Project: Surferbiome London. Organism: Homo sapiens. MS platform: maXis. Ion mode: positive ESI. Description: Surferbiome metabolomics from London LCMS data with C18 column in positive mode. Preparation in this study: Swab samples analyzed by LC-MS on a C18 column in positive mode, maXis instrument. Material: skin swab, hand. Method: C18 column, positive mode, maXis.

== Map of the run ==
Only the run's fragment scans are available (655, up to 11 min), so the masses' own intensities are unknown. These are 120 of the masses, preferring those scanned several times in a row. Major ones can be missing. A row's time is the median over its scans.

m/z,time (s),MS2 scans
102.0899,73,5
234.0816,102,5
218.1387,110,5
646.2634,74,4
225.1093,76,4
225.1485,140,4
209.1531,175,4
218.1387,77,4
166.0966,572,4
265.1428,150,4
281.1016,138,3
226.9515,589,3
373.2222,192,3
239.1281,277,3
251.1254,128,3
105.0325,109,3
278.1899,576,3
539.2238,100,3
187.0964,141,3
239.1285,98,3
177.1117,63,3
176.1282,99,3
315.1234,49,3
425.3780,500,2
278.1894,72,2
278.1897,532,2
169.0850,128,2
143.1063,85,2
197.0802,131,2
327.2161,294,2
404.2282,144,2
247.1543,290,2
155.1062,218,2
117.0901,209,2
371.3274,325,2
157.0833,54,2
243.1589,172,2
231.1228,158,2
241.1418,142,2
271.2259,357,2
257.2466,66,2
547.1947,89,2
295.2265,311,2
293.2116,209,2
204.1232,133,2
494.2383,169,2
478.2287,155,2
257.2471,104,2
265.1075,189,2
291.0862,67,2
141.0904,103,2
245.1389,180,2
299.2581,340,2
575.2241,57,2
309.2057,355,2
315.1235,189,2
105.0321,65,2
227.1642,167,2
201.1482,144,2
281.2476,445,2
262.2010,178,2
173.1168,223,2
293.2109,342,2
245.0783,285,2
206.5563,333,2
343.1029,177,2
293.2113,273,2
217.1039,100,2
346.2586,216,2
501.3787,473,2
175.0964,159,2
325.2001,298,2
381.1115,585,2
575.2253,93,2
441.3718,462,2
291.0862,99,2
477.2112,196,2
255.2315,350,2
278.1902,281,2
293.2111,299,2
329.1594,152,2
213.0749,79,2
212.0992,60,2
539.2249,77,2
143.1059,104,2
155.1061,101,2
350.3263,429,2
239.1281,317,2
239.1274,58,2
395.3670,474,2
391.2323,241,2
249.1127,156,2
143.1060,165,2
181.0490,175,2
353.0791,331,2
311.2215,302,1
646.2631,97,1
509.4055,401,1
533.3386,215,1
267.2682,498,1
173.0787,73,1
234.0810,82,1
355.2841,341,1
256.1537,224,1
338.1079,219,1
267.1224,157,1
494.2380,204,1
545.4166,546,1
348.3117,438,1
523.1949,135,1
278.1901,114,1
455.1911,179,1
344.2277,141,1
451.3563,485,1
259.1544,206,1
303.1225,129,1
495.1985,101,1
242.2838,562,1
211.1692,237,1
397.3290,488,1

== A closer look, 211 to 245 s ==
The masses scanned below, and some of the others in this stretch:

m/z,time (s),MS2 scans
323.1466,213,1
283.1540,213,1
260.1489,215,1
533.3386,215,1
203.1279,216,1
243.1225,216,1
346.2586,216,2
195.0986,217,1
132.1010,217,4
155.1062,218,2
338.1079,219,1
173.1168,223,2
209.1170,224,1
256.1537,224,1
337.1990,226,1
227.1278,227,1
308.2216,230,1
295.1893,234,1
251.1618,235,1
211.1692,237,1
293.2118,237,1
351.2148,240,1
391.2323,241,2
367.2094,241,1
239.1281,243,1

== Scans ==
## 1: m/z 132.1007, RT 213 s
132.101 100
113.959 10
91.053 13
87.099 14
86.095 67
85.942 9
Losses from the precursor: CH2O2 to 86.095. Fragments with one fitting formula: 86.095 C5H12N+.

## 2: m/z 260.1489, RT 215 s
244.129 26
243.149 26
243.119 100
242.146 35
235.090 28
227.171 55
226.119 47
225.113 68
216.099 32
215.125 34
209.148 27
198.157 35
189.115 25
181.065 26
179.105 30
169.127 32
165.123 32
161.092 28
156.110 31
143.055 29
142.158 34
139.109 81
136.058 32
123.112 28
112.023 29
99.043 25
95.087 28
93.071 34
Ion formula probably C12H22NO5+. Much of the strong signal is not assigned to this ion.

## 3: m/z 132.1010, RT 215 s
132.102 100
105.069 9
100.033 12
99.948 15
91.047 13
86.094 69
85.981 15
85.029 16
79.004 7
Losses from the precursor: CH2O2 to 86.094.

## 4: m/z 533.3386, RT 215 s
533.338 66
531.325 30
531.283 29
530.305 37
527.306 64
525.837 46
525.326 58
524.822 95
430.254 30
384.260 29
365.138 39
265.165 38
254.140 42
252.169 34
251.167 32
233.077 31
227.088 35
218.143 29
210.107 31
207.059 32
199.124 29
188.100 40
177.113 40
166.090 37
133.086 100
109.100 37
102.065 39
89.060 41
Fragments with one fitting formula: 133.086 C6H13O3+, 102.065 C3H8N3O+.

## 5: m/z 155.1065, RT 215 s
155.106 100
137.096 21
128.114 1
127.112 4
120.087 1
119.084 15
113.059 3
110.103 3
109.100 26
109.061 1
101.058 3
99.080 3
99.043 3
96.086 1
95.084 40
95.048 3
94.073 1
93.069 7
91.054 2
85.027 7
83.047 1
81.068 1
Ion formula C9H15O2+; adduct and structure open. Likely class: Lactones.
Assigned peaks:
  155.106 precursor
  137.096 C9H13O+
  127.112 C8H15O+
  119.084 C9H11+
  113.059 C6H9O2+
  109.100 C8H13+
  99.080 C6H11O+
  99.043 C5H7O2+
  95.084 C7H11+
  93.069 C7H9+
  91.054 C7H7+
  85.027 C4H5O2+

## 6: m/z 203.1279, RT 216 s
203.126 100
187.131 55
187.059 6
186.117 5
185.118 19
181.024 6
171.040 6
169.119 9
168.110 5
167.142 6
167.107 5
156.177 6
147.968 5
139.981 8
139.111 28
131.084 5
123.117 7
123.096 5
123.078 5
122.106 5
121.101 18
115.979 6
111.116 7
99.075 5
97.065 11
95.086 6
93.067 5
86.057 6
Ion formula C10H19O4+; adduct and structure open.

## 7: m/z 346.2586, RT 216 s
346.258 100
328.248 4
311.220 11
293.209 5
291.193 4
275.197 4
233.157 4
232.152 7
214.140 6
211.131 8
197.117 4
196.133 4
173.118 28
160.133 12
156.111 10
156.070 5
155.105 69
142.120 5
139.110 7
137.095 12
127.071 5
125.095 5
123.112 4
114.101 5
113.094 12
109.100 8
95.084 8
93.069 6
Ion formula C18H36NO5+; adduct and structure open.
Assigned peaks:
  346.258 precursor
  328.248 C18H34NO4+
  311.220 C18H31O4+
  293.209 C18H29O3+
  232.152 C11H22NO4+
  160.133 C8H18NO2+
  155.105 C9H15O2+
  137.095 C9H13O+
  125.095 C8H13O+
  109.100 C8H13+
  93.069 C7H9+

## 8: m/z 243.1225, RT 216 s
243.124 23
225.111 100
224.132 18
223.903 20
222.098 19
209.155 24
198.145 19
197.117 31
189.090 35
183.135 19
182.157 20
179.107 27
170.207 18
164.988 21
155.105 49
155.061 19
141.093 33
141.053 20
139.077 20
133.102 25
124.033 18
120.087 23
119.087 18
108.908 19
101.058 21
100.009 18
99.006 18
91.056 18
Ion formula C12H19O5+; adduct and structure open. Much of the strong signal is not assigned to this ion.

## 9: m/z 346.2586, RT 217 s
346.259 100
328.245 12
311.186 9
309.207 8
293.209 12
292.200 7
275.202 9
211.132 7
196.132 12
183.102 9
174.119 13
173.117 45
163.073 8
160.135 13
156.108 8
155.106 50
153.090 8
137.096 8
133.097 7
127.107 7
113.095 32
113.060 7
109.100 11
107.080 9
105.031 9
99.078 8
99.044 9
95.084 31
Ion formula probably C18H36NO5+.
Assigned peaks:
  346.259 precursor
  328.245 C18H34NO4+
  293.209 C18H29O3+
  183.102 C10H15O3+
  173.117 C9H17O3+
  155.106 C9H15O2+
  153.090 C9H13O2+
  137.096 C9H13O+
  113.095 C7H13O+
  113.060 C6H9O2+
  109.100 C8H13+
  99.044 C5H7O2+
  95.084 C7H11+

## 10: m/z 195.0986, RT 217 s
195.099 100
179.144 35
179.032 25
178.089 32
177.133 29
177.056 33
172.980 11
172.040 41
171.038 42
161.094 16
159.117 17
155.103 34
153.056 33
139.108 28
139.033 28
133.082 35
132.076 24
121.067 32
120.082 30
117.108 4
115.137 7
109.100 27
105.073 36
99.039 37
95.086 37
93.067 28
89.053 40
Fragments with one fitting formula: 109.100 C8H13+, 95.086 C7H11+.

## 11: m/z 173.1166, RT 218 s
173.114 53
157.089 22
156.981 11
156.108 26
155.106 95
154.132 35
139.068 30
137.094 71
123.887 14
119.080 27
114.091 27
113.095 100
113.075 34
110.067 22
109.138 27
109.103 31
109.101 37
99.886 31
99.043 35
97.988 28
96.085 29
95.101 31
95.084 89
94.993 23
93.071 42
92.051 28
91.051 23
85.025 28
Losses from the precursor: H2O to 155.106, 2 H2O to 137.094, C2H4O2 to 113.095, CH2O2 + H2O to 109.101. Fragments with one fitting formula: 119.080 C4H11N2O2+, 114.091 C6H12NO+, 109.101 C8H13+.

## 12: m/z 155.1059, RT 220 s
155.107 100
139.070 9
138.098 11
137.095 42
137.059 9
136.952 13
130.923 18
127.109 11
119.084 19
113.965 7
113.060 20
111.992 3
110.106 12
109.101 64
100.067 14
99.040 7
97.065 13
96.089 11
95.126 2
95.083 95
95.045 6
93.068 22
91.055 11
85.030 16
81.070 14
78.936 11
Ion formula C9H15O2+; adduct and structure open. A better scan would help confirm this.

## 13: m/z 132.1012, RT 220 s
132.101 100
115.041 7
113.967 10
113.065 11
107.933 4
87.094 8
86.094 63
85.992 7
Ion formula probably C6H14NO2+. A better scan would help confirm this.

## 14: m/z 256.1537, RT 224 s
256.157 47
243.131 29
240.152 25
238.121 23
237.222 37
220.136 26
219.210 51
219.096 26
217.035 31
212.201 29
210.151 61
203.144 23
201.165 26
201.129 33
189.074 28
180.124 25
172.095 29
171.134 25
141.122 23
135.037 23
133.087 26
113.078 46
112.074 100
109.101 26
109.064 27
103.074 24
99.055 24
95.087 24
Fragments with one fitting formula: 109.101 C8H13+.

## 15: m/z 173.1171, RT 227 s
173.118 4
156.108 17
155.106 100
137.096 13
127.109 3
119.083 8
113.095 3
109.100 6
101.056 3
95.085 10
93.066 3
Likely formula C9H16O3 ([M+H]+, ion C9H17O3+).
Assigned peaks:
  173.118 precursor
  155.106 C9H15O2+
  137.096 C9H13O+
  109.100 C8H13+
  95.085 C7H11+
Chance of each structure for C9H16O3 [M+H]+:
  4-oxononanoic acid, CCCCCC(=O)CCC(=O)O: 0.20
  6-(2-hydroxybutyl)oxan-2-one, CCC(O)CC1CCCC(=O)O1: 0.06
  none of these: 0.74

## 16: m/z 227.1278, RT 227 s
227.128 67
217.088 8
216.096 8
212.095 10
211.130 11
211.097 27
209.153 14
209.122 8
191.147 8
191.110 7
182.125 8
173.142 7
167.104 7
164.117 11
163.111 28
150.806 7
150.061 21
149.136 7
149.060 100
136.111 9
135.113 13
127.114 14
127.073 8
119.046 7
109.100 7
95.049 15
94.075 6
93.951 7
Ion formula C12H19O4+; adduct and structure open.
Assigned peaks:
  227.128 precursor
  211.097 C11H15O4+
  163.111 C11H15O+
  149.060 C9H9O2+
  109.100 C8H13+
  95.049 C6H7O+

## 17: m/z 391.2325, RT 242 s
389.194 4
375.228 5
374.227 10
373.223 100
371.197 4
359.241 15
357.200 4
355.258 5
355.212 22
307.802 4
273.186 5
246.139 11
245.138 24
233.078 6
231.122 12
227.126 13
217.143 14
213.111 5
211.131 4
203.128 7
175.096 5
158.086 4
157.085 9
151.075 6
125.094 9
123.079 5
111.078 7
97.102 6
Ion formula C19H35O8+; adduct and structure open.

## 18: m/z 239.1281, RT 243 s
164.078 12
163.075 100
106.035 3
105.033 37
Likely formula C13H18O4 ([M+H]+, ion C13H19O4+). Likely class: Benzene and substituted derivatives.
Assigned peaks:
  163.075 C10H11O2+
  105.033 C7H5O+

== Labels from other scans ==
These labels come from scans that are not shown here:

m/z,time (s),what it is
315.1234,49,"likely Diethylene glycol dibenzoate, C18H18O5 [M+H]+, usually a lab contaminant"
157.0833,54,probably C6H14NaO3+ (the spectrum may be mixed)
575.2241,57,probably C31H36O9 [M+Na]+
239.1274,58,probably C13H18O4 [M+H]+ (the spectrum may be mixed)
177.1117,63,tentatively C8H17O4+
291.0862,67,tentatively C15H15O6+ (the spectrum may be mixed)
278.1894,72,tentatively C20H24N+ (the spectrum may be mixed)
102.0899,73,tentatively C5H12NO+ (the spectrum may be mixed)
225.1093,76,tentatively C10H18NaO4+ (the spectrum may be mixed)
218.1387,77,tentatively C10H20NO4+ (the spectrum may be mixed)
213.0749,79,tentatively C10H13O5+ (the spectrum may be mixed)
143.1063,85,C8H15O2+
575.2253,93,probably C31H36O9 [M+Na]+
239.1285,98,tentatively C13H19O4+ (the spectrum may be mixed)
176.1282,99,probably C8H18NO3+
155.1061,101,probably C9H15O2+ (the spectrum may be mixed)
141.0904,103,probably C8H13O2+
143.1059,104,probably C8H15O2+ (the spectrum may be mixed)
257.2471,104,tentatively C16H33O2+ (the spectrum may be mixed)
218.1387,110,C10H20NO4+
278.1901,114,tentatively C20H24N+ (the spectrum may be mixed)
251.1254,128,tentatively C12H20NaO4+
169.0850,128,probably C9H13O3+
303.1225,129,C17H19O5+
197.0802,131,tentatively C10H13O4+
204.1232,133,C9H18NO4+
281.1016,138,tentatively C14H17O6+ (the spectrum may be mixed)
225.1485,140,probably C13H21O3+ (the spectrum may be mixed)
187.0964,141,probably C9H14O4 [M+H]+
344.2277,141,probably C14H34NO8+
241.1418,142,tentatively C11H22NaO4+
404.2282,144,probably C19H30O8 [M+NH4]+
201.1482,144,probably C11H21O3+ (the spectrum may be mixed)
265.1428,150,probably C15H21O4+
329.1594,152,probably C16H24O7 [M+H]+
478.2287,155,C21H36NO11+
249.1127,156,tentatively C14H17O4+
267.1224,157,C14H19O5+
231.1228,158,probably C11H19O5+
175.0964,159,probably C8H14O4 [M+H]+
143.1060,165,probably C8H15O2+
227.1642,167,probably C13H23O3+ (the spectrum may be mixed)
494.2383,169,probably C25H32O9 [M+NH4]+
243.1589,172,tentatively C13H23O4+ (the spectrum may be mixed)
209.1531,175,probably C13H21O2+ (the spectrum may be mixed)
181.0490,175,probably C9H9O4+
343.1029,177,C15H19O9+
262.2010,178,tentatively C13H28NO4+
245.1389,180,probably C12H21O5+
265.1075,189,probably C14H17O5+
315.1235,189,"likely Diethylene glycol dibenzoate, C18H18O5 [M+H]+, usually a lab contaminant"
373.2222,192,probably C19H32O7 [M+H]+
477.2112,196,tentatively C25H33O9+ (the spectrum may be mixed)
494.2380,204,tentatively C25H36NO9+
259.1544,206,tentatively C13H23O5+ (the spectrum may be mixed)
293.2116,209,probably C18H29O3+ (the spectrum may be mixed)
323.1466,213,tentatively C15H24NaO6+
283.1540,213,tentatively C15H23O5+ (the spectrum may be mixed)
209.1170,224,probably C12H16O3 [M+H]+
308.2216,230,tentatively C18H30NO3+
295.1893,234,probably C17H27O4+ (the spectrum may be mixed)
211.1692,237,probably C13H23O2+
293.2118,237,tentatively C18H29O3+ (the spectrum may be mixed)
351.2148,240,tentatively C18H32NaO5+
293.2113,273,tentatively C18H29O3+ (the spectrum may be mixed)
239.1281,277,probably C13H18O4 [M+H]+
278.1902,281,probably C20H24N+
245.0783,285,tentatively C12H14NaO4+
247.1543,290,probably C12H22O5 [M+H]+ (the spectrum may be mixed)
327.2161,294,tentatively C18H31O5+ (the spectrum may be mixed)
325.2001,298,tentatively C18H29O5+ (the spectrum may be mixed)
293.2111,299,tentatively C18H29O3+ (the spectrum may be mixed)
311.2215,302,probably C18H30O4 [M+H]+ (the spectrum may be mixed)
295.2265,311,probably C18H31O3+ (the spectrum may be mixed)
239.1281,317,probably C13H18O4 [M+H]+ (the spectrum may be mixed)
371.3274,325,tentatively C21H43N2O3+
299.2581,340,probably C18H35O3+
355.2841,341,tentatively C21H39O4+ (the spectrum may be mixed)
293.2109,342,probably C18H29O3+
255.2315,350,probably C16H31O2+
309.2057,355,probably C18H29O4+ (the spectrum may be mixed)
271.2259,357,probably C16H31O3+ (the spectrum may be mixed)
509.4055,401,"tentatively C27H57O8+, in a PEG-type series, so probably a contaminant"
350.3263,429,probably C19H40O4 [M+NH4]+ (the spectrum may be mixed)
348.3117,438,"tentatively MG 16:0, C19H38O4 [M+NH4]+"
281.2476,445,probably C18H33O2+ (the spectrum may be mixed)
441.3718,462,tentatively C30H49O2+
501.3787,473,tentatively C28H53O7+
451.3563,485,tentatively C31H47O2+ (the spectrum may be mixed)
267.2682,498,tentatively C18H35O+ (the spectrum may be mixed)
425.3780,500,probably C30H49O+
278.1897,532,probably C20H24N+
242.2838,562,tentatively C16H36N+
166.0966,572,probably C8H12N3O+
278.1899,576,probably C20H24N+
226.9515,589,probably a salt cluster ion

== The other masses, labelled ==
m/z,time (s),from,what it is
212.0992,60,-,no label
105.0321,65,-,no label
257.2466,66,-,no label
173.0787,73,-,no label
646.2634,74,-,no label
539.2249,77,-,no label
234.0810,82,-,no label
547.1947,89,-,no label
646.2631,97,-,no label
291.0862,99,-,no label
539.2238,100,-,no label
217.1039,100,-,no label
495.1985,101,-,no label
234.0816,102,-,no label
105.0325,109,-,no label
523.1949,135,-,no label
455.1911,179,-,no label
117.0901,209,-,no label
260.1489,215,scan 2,tentatively C12H22NO5+ (the spectrum may be mixed)
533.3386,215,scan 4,no label
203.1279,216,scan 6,probably C10H19O4+
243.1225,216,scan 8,probably C12H19O5+ (the spectrum may be mixed)
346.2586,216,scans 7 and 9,C18H36NO5+
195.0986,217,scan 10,no label
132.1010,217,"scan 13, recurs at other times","tentatively C6H14NO2+ (perhaps background, or a peak's tail)"
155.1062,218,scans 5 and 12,C9H15O2+
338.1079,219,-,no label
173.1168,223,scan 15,probably C9H16O3 [M+H]+
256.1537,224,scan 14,no label
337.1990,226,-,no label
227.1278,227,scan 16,C12H19O4+
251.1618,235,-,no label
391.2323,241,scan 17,probably C19H35O8+
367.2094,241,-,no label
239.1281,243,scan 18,probably C13H18O4 [M+H]+
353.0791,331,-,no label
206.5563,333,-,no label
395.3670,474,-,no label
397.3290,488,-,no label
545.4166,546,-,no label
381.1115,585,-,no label